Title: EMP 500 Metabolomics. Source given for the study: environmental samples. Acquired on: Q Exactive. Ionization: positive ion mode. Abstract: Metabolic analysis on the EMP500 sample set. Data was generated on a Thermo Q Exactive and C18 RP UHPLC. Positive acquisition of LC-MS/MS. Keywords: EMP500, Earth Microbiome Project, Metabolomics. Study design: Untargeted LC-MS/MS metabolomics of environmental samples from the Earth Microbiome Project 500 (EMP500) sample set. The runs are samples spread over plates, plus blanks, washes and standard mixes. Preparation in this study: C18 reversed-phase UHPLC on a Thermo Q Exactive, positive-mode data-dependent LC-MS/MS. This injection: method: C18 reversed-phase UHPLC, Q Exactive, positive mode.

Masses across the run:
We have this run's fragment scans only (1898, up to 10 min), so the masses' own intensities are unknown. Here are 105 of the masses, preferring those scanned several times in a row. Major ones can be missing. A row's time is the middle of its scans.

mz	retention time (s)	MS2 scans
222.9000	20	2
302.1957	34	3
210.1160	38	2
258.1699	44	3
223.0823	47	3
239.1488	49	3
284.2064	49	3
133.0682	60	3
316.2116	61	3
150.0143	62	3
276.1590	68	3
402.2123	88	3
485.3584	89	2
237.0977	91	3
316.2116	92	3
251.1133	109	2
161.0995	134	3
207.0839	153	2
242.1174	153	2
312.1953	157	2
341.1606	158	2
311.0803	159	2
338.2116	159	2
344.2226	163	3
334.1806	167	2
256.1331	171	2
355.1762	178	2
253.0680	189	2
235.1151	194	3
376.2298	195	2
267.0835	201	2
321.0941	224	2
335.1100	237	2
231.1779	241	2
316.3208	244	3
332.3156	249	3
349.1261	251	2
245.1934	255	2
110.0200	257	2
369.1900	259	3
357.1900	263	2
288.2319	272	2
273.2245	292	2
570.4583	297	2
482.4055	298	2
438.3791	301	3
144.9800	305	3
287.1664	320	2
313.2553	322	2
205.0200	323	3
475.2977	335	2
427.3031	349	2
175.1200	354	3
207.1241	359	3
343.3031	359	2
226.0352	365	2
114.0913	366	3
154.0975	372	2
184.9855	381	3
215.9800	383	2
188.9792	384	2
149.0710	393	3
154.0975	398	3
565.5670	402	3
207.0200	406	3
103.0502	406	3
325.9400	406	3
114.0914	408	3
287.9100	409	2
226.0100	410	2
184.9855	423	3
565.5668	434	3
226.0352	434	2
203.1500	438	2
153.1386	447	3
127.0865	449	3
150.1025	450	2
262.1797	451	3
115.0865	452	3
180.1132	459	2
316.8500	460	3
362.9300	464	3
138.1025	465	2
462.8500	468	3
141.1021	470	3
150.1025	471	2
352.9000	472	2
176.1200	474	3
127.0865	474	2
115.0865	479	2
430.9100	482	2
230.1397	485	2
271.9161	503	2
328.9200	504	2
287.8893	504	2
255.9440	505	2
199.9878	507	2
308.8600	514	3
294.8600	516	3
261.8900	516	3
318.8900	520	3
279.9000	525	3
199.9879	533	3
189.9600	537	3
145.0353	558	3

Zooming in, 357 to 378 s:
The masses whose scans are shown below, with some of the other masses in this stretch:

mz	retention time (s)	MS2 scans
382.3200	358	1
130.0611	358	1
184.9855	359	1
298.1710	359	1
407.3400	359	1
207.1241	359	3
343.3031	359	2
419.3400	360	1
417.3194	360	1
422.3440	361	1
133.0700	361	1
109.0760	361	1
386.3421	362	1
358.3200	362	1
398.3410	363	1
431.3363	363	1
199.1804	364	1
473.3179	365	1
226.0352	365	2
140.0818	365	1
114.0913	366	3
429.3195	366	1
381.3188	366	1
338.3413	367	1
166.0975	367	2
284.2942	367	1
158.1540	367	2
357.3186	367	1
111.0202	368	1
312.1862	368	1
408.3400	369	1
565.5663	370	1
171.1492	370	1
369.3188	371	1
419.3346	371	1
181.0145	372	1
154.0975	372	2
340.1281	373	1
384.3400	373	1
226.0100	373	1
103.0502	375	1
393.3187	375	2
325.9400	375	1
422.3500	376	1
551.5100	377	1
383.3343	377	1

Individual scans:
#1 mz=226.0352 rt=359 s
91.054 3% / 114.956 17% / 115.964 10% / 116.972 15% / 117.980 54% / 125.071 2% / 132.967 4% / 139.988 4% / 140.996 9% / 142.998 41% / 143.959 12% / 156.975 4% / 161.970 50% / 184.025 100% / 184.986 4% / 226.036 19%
Reads as inorganic or metal-containing ion. This scan alone may not settle the call. Estimated probability 0.78.

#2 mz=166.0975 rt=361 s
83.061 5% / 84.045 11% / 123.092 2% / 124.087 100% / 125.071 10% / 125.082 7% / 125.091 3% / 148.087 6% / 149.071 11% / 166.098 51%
Ion formula C8H12N3O+; adduct and structure open. Estimated probability 1.00.
Annotated peaks:
  m/z 166.098 C8H12N3O+ precursor
  m/z 149.071 C8H9N2O+ (loss of NH3)
  m/z 148.087 C8H10N3+ (loss of H2O)
  m/z 125.071 C6H9N2O+ (loss of C2H3N)
  m/z 124.087 C6H10N3+ (loss of C2H2O)
  m/z 84.045 C4H6NO+ (loss of C4H6N2)
  m/z 83.061 C4H7N2+ (loss of C4H5NO)

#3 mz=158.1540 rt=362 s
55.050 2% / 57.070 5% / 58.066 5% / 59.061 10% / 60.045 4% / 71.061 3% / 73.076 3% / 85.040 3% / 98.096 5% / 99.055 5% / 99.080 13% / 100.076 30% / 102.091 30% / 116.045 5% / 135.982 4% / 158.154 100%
Ion C9H20NO+, likely [M+H]+ of C9H19NO; structure open. Estimated probability 0.71.
Annotated peaks:
  m/z 158.154 C9H20NO+ precursor
  m/z 102.091 C5H12NO+ (loss of C4H8)
  m/z 100.076 C5H10NO+ (loss of C4H10)
  m/z 99.080 C6H11O+ (loss of C3H9N)
  m/z 98.096 C6H12N+ (loss of C3H8O)
  m/z 60.045 C2H6NO+ (loss of C7H14)
  m/z 58.066 C3H8N+
  m/z 57.070 C4H9+

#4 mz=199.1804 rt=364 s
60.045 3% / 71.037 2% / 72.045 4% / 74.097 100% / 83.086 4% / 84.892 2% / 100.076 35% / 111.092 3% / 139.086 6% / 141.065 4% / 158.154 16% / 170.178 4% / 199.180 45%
Ion C11H23N2O+, likely [M+H]+ of C11H22N2O; structure open. Estimated probability 0.84.
Annotated peaks:
  m/z 199.180 C11H23N2O+ precursor
  m/z 158.154 C9H20NO+ (loss of C2H3N)
  m/z 100.076 C5H10NO+ (loss of C6H13N)
  m/z 83.086 C6H11+
  m/z 74.097 C4H12N+
Structure candidates for C11H22N2O [M+H]+, most likely first:
  3-cyclohexyl-1,1-diethylurea, CCN(CC)C(=O)NC1CCCCC1 (0.36)
  something else (0.64)

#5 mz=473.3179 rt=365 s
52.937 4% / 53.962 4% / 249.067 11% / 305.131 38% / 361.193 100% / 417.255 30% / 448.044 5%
Ion C29H46O3P+, likely [M+H]+ of C29H45O3P; structure open. Estimated probability 0.92. Likely class: Benzene and substituted derivatives.
Annotated peaks:
  m/z 417.255 C25H38O3P+ (loss of C4H8)
  m/z 361.193 C21H30O3P+
  m/z 305.131 C17H22O3P+
  m/z 249.067 C13H14O3P+
Structure candidates for C29H45O3P [M+H]+, most likely first:
  CC(C)(C)c1ccc(OP(C)(=O)Oc2ccc(C(C)(C)C)cc2C(C)(C)C)c(C(C)(C)C)c1 (0.25)
  bis(2,4-ditert-butylphenyl) methyl phosphite, COP(Oc1ccc(C(C)(C)C)cc1C(C)(C)C)Oc1ccc(C(C)(C)C)cc1C(C)(C)C (0.14)
  Cc1cc(C(C)(C)C)c(OP(O)Oc2ccc(C(C)(C)C)cc2C(C)(C)C)c(C(C)(C)C)c1 (0.11)
  something else (0.50)

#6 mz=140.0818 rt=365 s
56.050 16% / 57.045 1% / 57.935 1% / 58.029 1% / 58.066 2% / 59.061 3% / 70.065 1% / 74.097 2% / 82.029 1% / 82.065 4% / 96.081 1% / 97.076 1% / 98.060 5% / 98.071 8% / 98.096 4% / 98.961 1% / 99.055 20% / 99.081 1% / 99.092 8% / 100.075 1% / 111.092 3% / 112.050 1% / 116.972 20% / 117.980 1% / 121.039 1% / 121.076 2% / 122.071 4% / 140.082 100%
Ion formula C6H10N3O+; adduct and structure open. Estimated probability 0.99.
Annotated peaks:
  m/z 140.082 C6H10N3O+ precursor
  m/z 122.071 C6H8N3+ (loss of H2O)
  m/z 112.050 C4H6N3O+ (loss of C2H4)
  m/z 99.055 C4H7N2O+ (loss of C2H3N)
  m/z 98.071 C4H8N3+ (loss of C2H2O)
  m/z 98.060 C5H8NO+ (loss of CH2N2)
  m/z 97.076 C5H9N2+ (loss of HNCO)
  m/z 82.065 C5H8N+ (loss of CH2N2O)
  m/z 82.029 C4H4NO+ (loss of C2H6N2)
  m/z 70.065 C4H8N+ (loss of C2H2N2O)
  m/z 59.061 C2H7N2+ (loss of C4H3NO)
  m/z 58.066 C3H8N+ (loss of C3H2N2O)
  m/z 58.029 C2H4NO+ (loss of C4H6N2)
  m/z 57.045 C2H5N2+ (loss of C4H5NO)
  m/z 56.050 C3H6N+ (loss of C3H4N2O)

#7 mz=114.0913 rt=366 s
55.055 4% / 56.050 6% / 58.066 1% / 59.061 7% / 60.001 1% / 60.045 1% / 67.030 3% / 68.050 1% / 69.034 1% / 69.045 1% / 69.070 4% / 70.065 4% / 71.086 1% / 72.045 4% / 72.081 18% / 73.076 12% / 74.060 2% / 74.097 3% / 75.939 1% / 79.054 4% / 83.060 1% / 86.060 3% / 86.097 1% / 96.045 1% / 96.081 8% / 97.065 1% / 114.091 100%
Ion C6H12NO+, likely [M+H]+ of C6H11NO; structure open. Estimated probability 0.77.
Annotated peaks:
  m/z 114.091 C6H12NO+ precursor
  m/z 97.065 C6H9O+ (loss of NH3)
  m/z 96.081 C6H10N+ (loss of H2O)
  m/z 86.097 C5H12N+ (loss of CO)
  m/z 86.060 C4H8NO+ (loss of C2H4)
  m/z 79.054 C6H7+ (loss of H2O + NH3)
  m/z 74.060 C3H8NO+ (loss of C3H4)
  m/z 72.081 C4H10N+ (loss of C2H2O)
  m/z 72.045 C3H6NO+ (loss of C3H6)
  m/z 70.065 C4H8N+ (loss of C2H4O)
  m/z 69.070 C5H9+ (loss of CH3NO)
  m/z 68.050 C4H6N+ (loss of C2H6O)
  m/z 60.045 C2H6NO+ (loss of C4H6)
  m/z 58.066 C3H8N+ (loss of C3H4O)
  m/z 56.050 C3H6N+ (loss of C3H6O)
  m/z 55.055 C4H7+ (loss of C2H5NO)
Structure candidates for C6H11NO [M+H]+, most likely first:
  Caprolactam, OC1=NCCCCC1 (0.22)
  3-iminohexan-2-one, CCCC(=N)C(C)=O (0.07)
  4-iminohexan-2-one, CCC(=N)CC(C)=O (0.04)
  something else (0.67)

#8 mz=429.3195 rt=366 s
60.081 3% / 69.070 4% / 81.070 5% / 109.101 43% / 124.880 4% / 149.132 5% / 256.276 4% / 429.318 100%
Low-mass fragments fit 149.132 C11H17+, 109.101 C8H13+, 81.070 C6H9+, 69.070 C5H9+, 60.081 C3H10N+. Formula candidates: C24H45O6+, score 0.12. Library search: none.

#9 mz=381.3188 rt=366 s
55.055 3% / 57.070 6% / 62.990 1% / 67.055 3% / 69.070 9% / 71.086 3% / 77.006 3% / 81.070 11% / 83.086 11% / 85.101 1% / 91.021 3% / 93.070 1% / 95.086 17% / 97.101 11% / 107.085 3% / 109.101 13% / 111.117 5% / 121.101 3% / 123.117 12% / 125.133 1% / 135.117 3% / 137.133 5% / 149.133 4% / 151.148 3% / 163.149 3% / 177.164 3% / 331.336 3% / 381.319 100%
Formula candidates: C24H45OS+, score 0.50. Under C24H45OS+: fragments: 331.336 C24H43+, 177.164 C13H21+, 163.149 C12H19+, 151.148 C11H19+, 149.133 C11H17+, 137.133 C10H17+, 135.117 C10H15+, 125.133 C9H17+, 123.117 C9H15+, 121.101 C9H13+, 111.117 C8H15+, 109.101 C8H13+, 107.085 C8H11+, 97.101 C7H13+, 95.086 C7H11+, 93.070 C7H9+, 91.021 C3H7OS+, 85.101 C6H13+, 83.086 C6H11+, 81.070 C6H9+, 77.006 C2H5OS+, 71.086 C5H11+, 69.070 C5H9+, 67.055 C5H7+, 62.990 CH3OS+, 57.070 C4H9+, 55.055 C4H7+. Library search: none.

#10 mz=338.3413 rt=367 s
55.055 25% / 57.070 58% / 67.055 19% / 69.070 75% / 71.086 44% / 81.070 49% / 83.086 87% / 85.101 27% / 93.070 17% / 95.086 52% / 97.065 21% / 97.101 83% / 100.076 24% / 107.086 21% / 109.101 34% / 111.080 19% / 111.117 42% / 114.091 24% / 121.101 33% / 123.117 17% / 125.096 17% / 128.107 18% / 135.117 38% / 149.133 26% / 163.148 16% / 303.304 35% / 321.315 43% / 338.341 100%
Ion C22H44NO+, likely [M+H]+ of C22H43NO; structure open. Estimated probability 0.95. Likely class: Fatty Acyls.
Annotated peaks:
  m/z 338.341 C22H44NO+ precursor
  m/z 321.315 C22H41O+ (loss of NH3)
  m/z 303.304 C22H39+ (loss of H2O + NH3)
  m/z 163.148 C12H19+
  m/z 149.133 C11H17+
  m/z 135.117 C10H15+
  m/z 128.107 C7H14NO+
  m/z 125.096 C8H13O+
  m/z 123.117 C9H15+
  m/z 121.101 C9H13+
  m/z 114.091 C6H12NO+
  m/z 111.117 C8H15+
  m/z 111.080 C7H11O+
  m/z 109.101 C8H13+
  m/z 107.086 C8H11+
  m/z 100.076 C5H10NO+
  m/z 97.101 C7H13+
  m/z 97.065 C6H9O+
  m/z 95.086 C7H11+
  m/z 93.070 C7H9+
  m/z 85.101 C6H13+
  m/z 83.086 C6H11+
  m/z 81.070 C6H9+
  m/z 71.086 C5H11+
  m/z 69.070 C5H9+
  m/z 67.055 C5H7+
  m/z 57.070 C4H9+
  m/z 55.055 C4H7+

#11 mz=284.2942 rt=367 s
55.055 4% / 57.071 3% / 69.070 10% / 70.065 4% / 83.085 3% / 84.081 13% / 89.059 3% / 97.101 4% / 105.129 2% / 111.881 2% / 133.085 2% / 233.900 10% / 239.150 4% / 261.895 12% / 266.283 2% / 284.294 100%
Ion formula probably C18H38NO+. May be an in-source fragment. Estimated probability 0.78.
Annotated peaks:
  m/z 284.294 C18H38NO+ precursor
  m/z 97.101 C7H13+
  m/z 84.081 C5H10N+
  m/z 83.085 C6H11+
  m/z 70.065 C4H8N+
  m/z 69.070 C5H9+
  m/z 57.071 C4H9+
  m/z 55.055 C4H7+

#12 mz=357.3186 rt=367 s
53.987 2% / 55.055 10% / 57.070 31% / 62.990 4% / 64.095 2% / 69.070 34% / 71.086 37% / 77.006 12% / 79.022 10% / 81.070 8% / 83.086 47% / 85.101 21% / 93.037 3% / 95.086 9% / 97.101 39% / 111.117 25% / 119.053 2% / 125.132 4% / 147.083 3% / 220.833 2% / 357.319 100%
Low-mass fragments fit 125.132 C9H17+, 111.117 C8H15+, 97.101 C7H13+, 95.086 C7H11+, 85.101 C6H13+, 83.086 C6H11+, 81.070 C6H9+, 71.086 C5H11+, 69.070 C5H9+, 57.070 C4H9+, 55.055 C4H7+. Formula candidates: C22H45OS+, score 0.14. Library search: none.

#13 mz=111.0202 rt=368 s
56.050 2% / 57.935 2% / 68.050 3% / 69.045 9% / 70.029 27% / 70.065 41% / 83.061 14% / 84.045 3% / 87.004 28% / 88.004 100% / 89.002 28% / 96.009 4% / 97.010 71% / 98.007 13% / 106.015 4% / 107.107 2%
No formula scored well. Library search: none.

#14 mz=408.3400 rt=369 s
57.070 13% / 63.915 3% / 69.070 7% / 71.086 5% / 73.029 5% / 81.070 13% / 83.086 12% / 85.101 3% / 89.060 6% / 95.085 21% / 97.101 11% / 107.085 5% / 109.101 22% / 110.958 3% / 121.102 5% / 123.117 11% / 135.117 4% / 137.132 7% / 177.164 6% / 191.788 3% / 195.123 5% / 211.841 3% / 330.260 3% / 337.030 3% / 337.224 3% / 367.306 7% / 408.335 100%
Low-mass fragments fit 137.132 C10H17+, 135.117 C10H15+, 123.117 C9H15+, 121.102 C9H13+, 109.101 C8H13+, 107.085 C8H11+, 97.101 C7H13+, 95.085 C7H11+, 89.060 C4H9O2+, 85.101 C6H13+, 83.086 C6H11+, 81.070 C6H9+, 73.029 C3H5O2+, 71.086 C5H11+, 69.070 C5H9+, 57.070 C4H9+. No formula scored well. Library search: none.

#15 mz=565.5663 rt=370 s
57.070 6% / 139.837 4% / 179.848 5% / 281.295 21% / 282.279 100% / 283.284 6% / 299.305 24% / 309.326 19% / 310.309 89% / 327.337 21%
Likely N-[2-(hexadecanoylamino)ethyl]octadecanamide, CCCCCCCCCCCCCCCCCC(=O)NCCNC(=O)CCCCCCCCCCCCCCC or a close isomer (C36H72N2O2, [M+H]+). Estimated probability 0.73. Likely class: Fatty Acyls.
Annotated peaks:
  m/z 327.337 C20H43N2O+
  m/z 309.326 C20H41N2+
  m/z 299.305 C18H39N2O+
  m/z 282.279 C18H36NO+
  m/z 281.295 C18H37N2+
  m/z 57.070 C4H9+

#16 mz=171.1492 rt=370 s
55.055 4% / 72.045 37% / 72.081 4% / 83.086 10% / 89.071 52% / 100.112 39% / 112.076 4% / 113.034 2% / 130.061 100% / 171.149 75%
Ion C9H19N2O+, likely [M+H]+ of C9H18N2O; structure open. Estimated probability 0.92.
Annotated peaks:
  m/z 171.149 C9H19N2O+ precursor
  m/z 112.076 C6H10NO+ (loss of C3H9N)
  m/z 100.112 C6H14N+ (loss of C3H5NO)
  m/z 89.071 C3H9N2O+ (loss of C6H10)
  m/z 83.086 C6H11+ (loss of C3H8N2O)
  m/z 72.045 C3H6NO+ (loss of C6H13N)

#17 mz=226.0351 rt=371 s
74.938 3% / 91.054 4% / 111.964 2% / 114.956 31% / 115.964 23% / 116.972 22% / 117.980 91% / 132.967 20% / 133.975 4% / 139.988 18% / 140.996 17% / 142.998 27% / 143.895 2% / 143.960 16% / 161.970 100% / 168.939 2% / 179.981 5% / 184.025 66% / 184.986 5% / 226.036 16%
Reads as inorganic or metal-containing ion. This scan alone may not settle the call. Estimated probability 0.78.

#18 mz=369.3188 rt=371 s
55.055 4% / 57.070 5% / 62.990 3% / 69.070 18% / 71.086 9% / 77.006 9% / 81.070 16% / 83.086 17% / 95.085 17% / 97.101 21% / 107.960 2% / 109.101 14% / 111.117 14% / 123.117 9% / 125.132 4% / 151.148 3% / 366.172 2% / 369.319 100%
Low-mass fragments fit 151.148 C11H19+, 125.132 C9H17+, 123.117 C9H15+, 111.117 C8H15+, 109.101 C8H13+, 97.101 C7H13+, 95.085 C7H11+, 83.086 C6H11+, 81.070 C6H9+, 71.086 C5H11+, 69.070 C5H9+, 57.070 C4H9+, 55.055 C4H7+. Formula candidates: C23H45OS+, score 0.22. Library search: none.

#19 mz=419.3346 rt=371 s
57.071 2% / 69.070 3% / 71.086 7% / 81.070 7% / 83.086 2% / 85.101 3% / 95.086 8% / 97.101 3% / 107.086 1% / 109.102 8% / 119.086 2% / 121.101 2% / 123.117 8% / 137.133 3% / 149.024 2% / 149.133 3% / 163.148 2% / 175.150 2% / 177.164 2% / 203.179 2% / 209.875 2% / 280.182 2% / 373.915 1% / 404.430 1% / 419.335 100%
Low-mass fragments fit 163.148 C12H19+, 149.133 C11H17+, 137.133 C10H17+, 123.117 C9H15+, 121.101 C9H13+, 119.086 C9H11+, 109.102 C8H13+, 107.086 C8H11+, 97.101 C7H13+, 95.086 C7H11+, 85.101 C6H13+, 83.086 C6H11+, 81.070 C6H9+, 71.086 C5H11+, 69.070 C5H9+. Formula candidates: C27H47OS+, score 0.10. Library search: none.

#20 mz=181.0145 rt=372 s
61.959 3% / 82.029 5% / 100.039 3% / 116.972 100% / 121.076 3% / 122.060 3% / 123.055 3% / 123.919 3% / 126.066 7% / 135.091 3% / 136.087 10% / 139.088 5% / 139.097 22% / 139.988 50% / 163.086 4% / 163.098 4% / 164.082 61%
Reads as inorganic or metal-containing ion. This scan alone may not settle the call. Estimated probability 0.78.

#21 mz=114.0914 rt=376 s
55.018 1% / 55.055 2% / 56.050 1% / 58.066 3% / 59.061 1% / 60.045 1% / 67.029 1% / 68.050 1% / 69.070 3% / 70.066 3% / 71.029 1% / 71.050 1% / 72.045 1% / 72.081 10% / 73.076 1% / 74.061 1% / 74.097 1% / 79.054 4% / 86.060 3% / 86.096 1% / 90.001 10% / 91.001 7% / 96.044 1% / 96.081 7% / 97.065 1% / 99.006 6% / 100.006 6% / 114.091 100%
Ion C6H12NO+, likely [M+H]+ of C6H11NO; structure open. Estimated probability 0.75.
Annotated peaks:
  m/z 114.091 C6H12NO+ precursor
  m/z 97.065 C6H9O+ (loss of NH3)
  m/z 96.081 C6H10N+ (loss of H2O)
  m/z 86.096 C5H12N+ (loss of CO)
  m/z 86.060 C4H8NO+ (loss of C2H4)
  m/z 79.054 C6H7+ (loss of H2O + NH3)
  m/z 74.061 C3H8NO+ (loss of C3H4)
  m/z 72.081 C4H10N+ (loss of C2H2O)
  m/z 72.045 C3H6NO+ (loss of C3H6)
  m/z 71.050 C4H7O+ (loss of C2H5N)
  m/z 70.066 C4H8N+ (loss of C2H4O)
  m/z 69.070 C5H9+ (loss of CH3NO)
  m/z 68.050 C4H6N+ (loss of C2H6O)
  m/z 60.045 C2H6NO+ (loss of C4H6)
  m/z 58.066 C3H8N+ (loss of C3H4O)
  m/z 56.050 C3H6N+ (loss of C3H6O)
  m/z 55.055 C4H7+ (loss of C2H5NO)
  m/z 55.018 C3H3O+ (loss of C3H9N)
Structure candidates for C6H11NO [M+H]+, most likely first:
  Caprolactam, OC1=NCCCCC1 (0.10)
  3-iminohexan-2-one, CCCC(=N)C(C)=O (0.07)
  something else (0.83)

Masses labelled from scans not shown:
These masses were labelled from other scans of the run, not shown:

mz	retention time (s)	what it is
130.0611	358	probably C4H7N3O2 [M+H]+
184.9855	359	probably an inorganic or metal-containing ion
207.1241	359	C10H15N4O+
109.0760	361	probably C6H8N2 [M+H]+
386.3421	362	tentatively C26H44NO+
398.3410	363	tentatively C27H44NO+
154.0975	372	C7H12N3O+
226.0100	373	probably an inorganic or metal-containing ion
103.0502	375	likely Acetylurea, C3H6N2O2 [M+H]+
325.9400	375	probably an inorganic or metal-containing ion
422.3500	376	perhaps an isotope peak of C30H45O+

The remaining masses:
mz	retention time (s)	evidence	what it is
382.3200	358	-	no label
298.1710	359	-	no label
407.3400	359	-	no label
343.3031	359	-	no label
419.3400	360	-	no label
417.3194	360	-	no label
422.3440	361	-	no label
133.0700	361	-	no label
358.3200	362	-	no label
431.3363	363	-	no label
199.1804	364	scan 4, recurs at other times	probably C11H22N2O [M+H]+ (perhaps background, or a peak's tail)
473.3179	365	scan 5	probably C29H45O3P [M+H]+
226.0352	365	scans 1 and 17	probably an inorganic or metal-containing ion
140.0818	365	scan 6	C6H10N3O+
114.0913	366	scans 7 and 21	probably C6H11NO [M+H]+
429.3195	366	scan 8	no label
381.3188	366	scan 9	no label
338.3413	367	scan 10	probably C22H43NO [M+H]+
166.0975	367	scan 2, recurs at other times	C8H12N3O+ (perhaps background, or a peak's tail)
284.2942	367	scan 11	tentatively C18H38NO+
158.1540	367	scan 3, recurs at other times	probably C9H19NO [M+H]+ (perhaps background, or a peak's tail)
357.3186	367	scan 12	no label
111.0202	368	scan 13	no label
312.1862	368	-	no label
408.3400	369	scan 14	no label
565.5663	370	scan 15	likely N-[2-(hexadecanoylamino)ethyl]octadecanamide or an isomer, C36H72N2O2 [M+H]+, usually a lab contaminant
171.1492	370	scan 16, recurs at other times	probably C9H18N2O [M+H]+ (perhaps background, or a peak's tail)
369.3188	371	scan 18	no label
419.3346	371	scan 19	no label
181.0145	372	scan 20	probably an inorganic or metal-containing ion
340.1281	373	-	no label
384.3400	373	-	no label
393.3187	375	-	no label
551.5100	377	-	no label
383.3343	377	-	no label